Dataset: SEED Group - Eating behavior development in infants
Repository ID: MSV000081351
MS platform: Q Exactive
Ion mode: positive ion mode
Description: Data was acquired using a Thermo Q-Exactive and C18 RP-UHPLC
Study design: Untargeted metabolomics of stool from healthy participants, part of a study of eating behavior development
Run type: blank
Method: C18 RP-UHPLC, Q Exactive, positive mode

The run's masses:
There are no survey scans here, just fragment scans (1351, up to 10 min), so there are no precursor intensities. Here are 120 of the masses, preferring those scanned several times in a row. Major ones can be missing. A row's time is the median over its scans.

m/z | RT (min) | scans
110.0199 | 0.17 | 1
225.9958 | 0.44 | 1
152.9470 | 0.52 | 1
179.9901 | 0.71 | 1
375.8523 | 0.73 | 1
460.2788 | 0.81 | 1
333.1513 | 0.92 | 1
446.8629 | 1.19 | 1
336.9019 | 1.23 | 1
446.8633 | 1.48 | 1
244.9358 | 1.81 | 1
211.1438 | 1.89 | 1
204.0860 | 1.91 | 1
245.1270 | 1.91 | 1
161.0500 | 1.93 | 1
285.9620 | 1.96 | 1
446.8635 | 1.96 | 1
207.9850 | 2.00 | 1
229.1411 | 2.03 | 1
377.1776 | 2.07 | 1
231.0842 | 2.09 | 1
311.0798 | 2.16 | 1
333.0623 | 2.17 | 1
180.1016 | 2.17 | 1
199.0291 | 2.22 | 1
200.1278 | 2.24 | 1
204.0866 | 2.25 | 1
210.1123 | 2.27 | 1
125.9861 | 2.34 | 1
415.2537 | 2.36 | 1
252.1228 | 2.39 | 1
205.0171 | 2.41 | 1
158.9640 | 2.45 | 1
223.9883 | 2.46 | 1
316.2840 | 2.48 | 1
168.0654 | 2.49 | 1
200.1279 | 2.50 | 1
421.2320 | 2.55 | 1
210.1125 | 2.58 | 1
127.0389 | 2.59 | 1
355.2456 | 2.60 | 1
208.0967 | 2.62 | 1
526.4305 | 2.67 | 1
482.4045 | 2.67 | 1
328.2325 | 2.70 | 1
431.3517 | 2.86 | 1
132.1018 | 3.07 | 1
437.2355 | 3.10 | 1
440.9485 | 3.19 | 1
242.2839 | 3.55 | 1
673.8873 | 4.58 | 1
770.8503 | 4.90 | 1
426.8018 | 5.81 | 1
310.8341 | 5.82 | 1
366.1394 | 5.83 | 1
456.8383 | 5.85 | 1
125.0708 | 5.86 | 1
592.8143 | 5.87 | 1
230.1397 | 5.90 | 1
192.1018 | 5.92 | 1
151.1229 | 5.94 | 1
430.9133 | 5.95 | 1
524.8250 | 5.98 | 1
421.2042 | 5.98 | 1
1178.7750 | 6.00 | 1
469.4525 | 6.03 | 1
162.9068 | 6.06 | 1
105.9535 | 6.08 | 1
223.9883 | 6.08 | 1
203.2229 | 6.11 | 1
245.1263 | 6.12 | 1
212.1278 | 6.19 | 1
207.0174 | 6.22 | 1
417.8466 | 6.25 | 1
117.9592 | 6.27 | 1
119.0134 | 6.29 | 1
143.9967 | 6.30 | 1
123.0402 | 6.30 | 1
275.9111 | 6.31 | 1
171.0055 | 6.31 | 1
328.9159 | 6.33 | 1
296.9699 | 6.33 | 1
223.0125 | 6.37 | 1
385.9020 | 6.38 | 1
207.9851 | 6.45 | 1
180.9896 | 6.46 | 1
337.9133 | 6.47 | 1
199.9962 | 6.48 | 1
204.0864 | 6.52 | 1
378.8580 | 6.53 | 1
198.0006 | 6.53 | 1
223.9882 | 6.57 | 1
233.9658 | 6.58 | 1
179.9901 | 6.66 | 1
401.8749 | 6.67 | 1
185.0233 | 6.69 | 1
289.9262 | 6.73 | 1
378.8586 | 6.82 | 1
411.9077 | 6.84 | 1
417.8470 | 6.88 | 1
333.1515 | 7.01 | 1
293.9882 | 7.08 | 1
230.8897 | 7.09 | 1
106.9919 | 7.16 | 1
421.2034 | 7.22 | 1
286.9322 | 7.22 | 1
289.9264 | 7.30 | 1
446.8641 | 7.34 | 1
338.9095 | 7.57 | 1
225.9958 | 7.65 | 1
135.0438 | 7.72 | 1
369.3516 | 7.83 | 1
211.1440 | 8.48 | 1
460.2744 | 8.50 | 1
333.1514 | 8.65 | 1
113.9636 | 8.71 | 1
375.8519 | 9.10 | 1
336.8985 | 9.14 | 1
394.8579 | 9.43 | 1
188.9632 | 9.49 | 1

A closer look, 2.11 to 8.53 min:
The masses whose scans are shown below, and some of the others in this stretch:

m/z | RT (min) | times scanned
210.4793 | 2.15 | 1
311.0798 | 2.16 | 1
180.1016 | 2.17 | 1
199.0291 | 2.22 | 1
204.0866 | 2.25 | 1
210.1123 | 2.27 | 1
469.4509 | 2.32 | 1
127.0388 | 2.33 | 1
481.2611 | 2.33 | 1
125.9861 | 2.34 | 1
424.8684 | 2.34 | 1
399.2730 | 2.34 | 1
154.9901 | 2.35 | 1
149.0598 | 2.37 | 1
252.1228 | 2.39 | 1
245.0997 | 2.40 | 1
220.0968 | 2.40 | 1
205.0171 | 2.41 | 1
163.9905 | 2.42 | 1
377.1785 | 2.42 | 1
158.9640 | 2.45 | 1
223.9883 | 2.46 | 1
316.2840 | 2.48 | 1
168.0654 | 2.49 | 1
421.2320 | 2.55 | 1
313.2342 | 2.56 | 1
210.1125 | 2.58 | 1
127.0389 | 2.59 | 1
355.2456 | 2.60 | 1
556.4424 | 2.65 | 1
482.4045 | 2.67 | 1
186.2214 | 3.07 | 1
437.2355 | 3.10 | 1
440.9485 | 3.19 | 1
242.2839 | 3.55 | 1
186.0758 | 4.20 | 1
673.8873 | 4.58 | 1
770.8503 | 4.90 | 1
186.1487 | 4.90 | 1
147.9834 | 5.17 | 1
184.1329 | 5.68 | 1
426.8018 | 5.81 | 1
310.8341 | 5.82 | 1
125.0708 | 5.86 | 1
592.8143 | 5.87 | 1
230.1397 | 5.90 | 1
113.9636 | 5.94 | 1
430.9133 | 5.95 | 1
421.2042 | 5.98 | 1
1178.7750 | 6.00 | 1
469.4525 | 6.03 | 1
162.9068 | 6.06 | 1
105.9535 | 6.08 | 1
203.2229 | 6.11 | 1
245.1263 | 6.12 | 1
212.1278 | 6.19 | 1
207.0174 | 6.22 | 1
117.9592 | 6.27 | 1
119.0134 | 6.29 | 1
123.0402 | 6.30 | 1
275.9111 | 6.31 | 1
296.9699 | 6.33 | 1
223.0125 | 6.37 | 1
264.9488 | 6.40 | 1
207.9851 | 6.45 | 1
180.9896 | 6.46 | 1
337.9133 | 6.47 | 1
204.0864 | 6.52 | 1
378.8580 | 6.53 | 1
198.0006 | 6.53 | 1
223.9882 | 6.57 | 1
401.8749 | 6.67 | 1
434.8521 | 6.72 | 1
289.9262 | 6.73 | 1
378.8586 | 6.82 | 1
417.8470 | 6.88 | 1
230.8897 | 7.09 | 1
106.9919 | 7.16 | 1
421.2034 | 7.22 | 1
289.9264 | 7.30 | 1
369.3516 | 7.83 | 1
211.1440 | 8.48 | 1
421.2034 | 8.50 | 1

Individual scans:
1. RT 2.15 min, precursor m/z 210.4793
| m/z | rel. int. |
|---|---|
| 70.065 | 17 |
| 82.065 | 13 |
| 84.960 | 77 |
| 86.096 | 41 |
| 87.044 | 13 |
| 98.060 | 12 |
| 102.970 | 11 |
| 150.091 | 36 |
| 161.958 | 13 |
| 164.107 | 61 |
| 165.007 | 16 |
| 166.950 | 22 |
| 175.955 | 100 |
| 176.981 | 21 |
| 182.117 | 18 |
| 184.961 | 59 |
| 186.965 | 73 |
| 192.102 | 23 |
Unknown.

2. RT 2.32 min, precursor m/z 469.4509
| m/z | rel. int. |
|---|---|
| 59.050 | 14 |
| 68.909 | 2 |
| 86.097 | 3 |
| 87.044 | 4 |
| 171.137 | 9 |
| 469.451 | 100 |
Low-mass fragments fit 87.044 C4H7O2+, 86.097 C5H12N+, 59.050 C3H7O+.

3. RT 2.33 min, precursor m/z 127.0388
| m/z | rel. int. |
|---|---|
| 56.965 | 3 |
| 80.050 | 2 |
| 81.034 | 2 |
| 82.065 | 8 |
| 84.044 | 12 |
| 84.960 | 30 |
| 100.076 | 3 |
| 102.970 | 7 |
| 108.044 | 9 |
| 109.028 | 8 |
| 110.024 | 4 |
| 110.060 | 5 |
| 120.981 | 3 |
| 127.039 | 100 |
Composition C6H7O3+; not identified further.

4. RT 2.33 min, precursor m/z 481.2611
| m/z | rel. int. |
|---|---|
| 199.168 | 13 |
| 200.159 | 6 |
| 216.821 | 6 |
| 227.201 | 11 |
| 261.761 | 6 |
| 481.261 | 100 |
Composition C20H42NaO11+; not identified further. This ion alone may not settle the call.

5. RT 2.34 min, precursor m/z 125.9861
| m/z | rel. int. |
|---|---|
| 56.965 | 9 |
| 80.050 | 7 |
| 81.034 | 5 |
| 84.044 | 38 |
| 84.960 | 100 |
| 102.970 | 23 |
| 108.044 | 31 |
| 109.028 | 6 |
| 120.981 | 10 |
Reads as calcium adduct ion (CaC3H4NO2+). Confidence 0.65.

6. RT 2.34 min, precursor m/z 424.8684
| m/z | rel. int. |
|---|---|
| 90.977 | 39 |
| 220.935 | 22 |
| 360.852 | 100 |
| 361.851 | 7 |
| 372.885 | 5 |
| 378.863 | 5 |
Reads as inorganic or metal-containing ion. Confidence 0.80.

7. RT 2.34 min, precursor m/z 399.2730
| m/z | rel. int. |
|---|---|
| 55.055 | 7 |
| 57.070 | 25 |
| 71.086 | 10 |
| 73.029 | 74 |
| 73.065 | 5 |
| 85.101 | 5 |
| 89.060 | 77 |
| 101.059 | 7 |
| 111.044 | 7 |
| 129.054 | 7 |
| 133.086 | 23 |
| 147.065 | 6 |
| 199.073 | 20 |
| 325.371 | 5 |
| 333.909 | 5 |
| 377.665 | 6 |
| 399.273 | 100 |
Ion formula probably C22H39O6+. A better scan would help confirm this. Confidence 0.67.
Fragment ions:
- 55.055 = C4H7+
- 57.070 = C4H9+
- 71.086 = C5H11+
- 73.029 = C3H5O2+
- 73.065 = C4H9O+
- 85.101 = C6H13+
- 101.059 = C5H9O2+
- 111.044 = C6H7O2+
- 129.054 = C6H9O3+
- 147.065 = C6H11O4+
- 399.273 = C22H39O6+ (precursor)

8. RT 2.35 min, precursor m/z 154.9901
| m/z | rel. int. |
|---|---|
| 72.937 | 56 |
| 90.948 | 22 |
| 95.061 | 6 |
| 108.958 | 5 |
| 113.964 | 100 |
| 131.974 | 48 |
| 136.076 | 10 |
Reads as inorganic or metal-containing ion. Confidence 0.80.

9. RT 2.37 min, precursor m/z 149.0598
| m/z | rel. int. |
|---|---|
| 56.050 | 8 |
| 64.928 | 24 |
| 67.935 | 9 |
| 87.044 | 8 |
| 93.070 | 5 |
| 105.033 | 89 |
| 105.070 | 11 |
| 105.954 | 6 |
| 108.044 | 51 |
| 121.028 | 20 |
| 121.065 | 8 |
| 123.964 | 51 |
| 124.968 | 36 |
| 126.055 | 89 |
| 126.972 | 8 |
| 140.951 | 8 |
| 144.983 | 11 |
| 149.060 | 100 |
Ion formula probably C9H9O2+. May be an in-source fragment.

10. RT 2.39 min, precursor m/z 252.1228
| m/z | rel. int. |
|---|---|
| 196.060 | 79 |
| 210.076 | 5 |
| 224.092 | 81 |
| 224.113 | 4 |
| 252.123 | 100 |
[M+H]+ of C13H17NO4, probably CCOC(=O)c1cc(C(=O)OCC)c(C)nc1C. Confidence 0.73. Likely class: Pyridines and derivatives.
Possible structures for C13H17NO4 [M+H]+ (probability):
- CCOC(=O)c1cc(C(=O)OCC)c(C)nc1C: 73%
- diethyl 2-ethylpyridine-3,5-dicarboxylate, CCOC(=O)c1cnc(CC)c(C(=O)OCC)c1: 8%
- not listed: 19%
Fragment ions:
- 196.060 = C9H10NO4+
- 210.076 = C10H12NO4+
- 224.092 = C11H14NO4+
- 252.123 = C13H18NO4+ (precursor)

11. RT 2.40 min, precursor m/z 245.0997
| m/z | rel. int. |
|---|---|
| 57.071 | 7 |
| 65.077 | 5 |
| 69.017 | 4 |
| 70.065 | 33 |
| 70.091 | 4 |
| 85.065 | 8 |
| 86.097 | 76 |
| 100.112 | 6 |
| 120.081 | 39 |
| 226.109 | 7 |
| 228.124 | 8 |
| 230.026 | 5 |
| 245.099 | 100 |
Low-mass fragments fit 120.081 C8H10N+, 86.097 C5H12N+, 85.065 C5H9O+, 70.065 C4H8N+, 57.071 C4H9+.

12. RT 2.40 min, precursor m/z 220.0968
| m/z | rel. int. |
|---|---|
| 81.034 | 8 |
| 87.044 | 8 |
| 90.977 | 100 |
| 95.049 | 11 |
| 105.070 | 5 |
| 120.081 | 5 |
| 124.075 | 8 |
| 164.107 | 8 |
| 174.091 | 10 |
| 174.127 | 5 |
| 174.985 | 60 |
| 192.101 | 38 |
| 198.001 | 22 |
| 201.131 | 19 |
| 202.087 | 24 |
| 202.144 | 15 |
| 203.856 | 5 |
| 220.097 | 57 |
Ion formula probably C12H14NO3+. This ion alone may not settle the call. Some main peaks are unassigned, so the spectrum may be mixed.

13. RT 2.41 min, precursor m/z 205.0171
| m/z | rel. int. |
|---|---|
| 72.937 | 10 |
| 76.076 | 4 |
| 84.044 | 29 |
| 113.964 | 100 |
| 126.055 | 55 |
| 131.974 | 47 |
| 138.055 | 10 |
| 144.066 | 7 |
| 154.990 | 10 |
Reads as inorganic or metal-containing ion. A better scan would help confirm this. Confidence 0.78.

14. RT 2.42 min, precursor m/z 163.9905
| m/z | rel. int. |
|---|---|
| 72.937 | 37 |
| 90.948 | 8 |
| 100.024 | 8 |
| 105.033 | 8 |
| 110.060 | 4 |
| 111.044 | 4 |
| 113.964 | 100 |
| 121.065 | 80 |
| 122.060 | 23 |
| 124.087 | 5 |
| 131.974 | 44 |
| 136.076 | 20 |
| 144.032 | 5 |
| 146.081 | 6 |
Reads as inorganic or metal-containing ion. Confidence 0.80.

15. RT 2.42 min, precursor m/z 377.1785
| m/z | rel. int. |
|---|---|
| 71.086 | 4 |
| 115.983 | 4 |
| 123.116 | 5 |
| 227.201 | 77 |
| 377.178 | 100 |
Likely formula C15H30O9 ([M+Na]+, ion C15H30NaO9+). A better scan would help confirm this. Confidence 0.84.
Possible structures for C15H30O9 [M+Na]+ (probability):
- O=C(O)CCOCCOCCOCCOCCOCCOCCO: 11%
- not listed: 89%
Fragment ions:
- 71.086 = C5H11+
- 123.116 = C9H15+
- 377.178 = C15H30NaO9+ (precursor)

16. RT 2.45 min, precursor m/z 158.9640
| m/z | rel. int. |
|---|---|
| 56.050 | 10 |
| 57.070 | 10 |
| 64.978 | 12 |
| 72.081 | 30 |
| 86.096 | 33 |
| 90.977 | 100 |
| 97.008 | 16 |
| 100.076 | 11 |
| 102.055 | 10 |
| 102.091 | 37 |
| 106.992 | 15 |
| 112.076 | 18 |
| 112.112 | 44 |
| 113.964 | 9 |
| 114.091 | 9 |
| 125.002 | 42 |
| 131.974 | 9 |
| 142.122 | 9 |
No annotation.

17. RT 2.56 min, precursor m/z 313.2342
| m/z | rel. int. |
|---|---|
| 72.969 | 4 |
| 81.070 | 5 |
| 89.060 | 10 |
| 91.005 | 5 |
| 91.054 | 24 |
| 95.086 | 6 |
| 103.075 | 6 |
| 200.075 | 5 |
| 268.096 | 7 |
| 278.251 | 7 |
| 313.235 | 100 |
Low-mass fragments fit 95.086 C7H11+, 91.054 C7H7+, 89.060 C4H9O2+, 81.070 C6H9+.

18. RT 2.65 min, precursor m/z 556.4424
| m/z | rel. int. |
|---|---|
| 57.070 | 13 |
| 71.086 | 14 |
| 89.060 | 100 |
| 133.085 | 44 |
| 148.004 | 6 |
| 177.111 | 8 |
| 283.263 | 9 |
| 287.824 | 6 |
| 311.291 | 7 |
Tentatively Octaethylene glycol monododecyl ether, CCCCCCCCCCCCOCCOCCOCCOCCOCCOCCOCCOCCO or a related isomer (C28H58O9, [M+NH4]+). Confidence 0.52. Likely class: Organooxygen compounds.
Possible structures for C28H58O9 [M+NH4]+ (probability):
- Octaethylene glycol monododecyl ether, CCCCCCCCCCCCOCCOCCOCCOCCOCCOCCOCCOCCO: 40%
- not listed: 60%
Fragment ions:
- 57.070 = C4H9+
- 71.086 = C5H11+
- 89.060 = C4H9O2+
- 133.085 = C6H13O3+
- 177.111 = C8H17O4+
- 283.263 = C18H35O2+

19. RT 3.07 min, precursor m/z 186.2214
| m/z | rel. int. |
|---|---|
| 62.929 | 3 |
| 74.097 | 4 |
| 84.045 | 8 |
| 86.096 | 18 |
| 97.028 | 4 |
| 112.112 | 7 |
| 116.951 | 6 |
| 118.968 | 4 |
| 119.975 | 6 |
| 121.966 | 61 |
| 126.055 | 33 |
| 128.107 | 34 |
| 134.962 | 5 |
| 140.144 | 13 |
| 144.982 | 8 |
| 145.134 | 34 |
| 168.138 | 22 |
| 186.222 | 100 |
Composition C12H28N+; not identified further. Some main peaks are unassigned, so the spectrum may be mixed.

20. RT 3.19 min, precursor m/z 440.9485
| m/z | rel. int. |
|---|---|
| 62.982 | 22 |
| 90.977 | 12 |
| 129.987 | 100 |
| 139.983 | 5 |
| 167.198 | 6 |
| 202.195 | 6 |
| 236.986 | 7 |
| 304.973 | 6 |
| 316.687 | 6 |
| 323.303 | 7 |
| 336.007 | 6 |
Reads as inorganic or metal-containing ion. Confidence 0.80.

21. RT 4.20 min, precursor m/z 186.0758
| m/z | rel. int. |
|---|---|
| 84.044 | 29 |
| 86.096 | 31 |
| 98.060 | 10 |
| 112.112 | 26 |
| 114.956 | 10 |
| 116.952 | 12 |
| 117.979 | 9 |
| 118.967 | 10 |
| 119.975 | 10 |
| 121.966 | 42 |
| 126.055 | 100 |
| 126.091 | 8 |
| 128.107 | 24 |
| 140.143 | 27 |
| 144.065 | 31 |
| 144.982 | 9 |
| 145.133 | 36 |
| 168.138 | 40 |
Composition C8H12NO4+; not identified further. A better scan would help confirm this.

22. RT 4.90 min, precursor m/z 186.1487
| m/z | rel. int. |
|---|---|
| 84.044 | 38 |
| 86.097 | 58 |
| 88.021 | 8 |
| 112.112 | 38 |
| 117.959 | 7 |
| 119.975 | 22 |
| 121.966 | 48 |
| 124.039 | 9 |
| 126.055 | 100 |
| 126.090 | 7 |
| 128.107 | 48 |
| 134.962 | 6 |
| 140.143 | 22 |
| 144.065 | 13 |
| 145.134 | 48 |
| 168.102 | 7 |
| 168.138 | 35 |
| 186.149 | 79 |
Likely formula C10H19NO2 ([M+H]+, ion C10H20NO2+). Confidence 0.81.
Fragment ions:
- 84.044 = C4H6NO+
- 86.097 = C5H12N+
- 112.112 = C7H14N+
- 128.107 = C7H14NO+
- 140.143 = C9H18N+
- 168.138 = C10H18NO+
- 186.149 = C10H20NO2+ (precursor)

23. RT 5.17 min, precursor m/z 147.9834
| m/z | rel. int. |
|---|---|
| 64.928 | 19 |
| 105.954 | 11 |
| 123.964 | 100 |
Reads as inorganic or metal-containing ion. Confidence 0.80.

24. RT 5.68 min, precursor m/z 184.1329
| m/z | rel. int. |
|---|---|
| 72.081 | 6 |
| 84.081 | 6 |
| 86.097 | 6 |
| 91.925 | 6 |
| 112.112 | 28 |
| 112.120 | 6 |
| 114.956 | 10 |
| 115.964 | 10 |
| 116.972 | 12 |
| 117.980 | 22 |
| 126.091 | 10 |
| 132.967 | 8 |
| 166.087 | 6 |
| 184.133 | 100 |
Ion formula probably C10H18NO2+.

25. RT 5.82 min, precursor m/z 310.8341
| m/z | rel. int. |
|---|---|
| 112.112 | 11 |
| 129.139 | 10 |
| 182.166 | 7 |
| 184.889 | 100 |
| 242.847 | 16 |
No annotation.

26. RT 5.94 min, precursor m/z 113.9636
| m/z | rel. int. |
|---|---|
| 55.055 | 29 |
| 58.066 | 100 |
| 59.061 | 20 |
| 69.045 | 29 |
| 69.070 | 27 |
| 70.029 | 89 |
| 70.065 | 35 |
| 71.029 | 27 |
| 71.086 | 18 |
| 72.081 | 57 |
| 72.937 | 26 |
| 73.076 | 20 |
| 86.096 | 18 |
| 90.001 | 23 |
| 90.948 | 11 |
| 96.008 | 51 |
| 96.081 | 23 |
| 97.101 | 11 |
Not annotated.

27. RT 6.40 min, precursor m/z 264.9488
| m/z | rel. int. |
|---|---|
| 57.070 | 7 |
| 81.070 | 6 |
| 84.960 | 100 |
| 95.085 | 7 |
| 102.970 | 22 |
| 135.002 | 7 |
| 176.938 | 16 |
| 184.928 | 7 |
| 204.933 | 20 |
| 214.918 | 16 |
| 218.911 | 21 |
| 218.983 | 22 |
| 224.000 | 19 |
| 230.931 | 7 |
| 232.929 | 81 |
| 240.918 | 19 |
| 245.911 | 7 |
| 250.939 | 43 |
Low-mass fragments fit 57.070 C4H9+.

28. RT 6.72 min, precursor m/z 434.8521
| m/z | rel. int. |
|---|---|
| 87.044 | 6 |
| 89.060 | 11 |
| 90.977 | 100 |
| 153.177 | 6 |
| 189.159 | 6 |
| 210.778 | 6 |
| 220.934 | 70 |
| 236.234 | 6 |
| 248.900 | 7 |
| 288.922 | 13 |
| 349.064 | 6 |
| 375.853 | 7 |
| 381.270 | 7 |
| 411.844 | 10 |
Low-mass fragments fit 89.060 C4H9O2+, 87.044 C4H7O2+.

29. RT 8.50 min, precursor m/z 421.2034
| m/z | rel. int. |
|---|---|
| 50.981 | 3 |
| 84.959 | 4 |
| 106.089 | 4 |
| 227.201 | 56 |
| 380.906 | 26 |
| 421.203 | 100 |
Likely formula C17H34O10 ([M+Na]+, ion C17H34NaO10+). Confidence 0.82. Likely class: Carboxylic acids and derivatives. This ion alone may not settle the call.
Fragment ions:
- 227.201 = C14H27O2+
- 421.203 = C17H34NaO10+ (precursor)

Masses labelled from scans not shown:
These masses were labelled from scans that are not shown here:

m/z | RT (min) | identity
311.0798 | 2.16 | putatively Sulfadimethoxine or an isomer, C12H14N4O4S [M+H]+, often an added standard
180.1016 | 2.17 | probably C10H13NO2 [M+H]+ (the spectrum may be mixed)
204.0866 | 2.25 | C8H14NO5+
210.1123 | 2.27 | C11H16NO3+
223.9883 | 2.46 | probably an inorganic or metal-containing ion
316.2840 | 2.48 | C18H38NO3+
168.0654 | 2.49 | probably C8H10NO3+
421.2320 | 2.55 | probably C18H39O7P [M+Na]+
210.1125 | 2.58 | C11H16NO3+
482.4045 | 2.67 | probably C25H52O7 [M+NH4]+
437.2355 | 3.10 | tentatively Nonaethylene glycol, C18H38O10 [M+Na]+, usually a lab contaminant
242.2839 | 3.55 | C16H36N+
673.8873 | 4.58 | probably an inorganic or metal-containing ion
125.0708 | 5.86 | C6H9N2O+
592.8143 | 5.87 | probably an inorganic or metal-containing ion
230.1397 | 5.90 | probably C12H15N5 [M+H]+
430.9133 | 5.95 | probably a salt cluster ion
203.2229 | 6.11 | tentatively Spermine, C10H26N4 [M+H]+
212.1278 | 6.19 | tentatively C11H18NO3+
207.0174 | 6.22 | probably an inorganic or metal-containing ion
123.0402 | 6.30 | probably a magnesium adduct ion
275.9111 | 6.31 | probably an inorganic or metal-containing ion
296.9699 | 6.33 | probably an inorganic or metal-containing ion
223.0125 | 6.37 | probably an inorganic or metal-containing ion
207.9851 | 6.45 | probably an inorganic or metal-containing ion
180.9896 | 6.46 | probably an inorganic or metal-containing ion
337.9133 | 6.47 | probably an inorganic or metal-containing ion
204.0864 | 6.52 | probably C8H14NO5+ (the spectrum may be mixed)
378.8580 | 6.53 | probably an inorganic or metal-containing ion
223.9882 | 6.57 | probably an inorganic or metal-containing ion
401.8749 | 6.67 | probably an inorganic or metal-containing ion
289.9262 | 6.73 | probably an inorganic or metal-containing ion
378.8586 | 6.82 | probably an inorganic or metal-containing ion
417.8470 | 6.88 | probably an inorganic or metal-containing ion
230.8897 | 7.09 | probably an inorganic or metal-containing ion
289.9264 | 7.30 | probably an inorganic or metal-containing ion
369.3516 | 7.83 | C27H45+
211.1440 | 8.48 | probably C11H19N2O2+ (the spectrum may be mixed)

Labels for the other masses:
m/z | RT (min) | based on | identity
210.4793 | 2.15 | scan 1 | unassigned
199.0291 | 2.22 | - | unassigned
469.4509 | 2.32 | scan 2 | unassigned
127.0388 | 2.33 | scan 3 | probably C6H7O3+
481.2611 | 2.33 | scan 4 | probably C20H42NaO11+
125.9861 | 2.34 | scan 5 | probably a calcium adduct ion
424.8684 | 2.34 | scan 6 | probably an inorganic or metal-containing ion
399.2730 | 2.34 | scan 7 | tentatively C22H39O6+
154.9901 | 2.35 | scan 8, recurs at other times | probably an inorganic or metal-containing ion (perhaps background, or a peak's tail)
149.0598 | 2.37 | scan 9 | tentatively C9H9O2+
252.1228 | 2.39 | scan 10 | likely CCOC(=O)c1cc(C(=O)OCC)c(C)nc1C, C13H17NO4 [M+H]+
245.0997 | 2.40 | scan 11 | unassigned
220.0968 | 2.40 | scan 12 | tentatively C12H14NO3+ (the spectrum may be mixed)
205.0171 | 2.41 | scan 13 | probably an inorganic or metal-containing ion
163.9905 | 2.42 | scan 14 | probably an inorganic or metal-containing ion
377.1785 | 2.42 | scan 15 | probably C15H30O9 [M+Na]+
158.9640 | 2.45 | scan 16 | unassigned
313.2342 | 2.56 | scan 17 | unassigned
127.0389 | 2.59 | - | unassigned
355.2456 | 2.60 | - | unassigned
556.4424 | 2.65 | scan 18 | tentatively Octaethylene glycol monododecyl ether or an isomer, C28H58O9 [M+NH4]+, usually a lab contaminant
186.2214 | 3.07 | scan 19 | probably C12H28N+ (the spectrum may be mixed)
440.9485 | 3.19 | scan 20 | probably an inorganic or metal-containing ion
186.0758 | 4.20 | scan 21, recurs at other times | probably C8H12NO4+ (perhaps background, or a peak's tail)
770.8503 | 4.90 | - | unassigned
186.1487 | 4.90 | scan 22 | probably C10H19NO2 [M+H]+
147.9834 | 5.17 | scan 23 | probably an inorganic or metal-containing ion
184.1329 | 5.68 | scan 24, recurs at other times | tentatively C10H18NO2+ (perhaps background, or a peak's tail)
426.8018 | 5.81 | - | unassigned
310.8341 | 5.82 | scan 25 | unassigned
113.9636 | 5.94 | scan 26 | unassigned
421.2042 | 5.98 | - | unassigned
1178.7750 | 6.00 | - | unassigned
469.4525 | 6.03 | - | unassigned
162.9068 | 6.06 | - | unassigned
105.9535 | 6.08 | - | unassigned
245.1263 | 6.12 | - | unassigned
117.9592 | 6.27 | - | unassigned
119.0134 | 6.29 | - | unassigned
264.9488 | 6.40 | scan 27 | unassigned
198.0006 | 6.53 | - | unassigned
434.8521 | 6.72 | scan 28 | unassigned
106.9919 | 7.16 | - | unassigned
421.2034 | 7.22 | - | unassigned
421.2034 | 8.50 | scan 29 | probably C17H34O10 [M+Na]+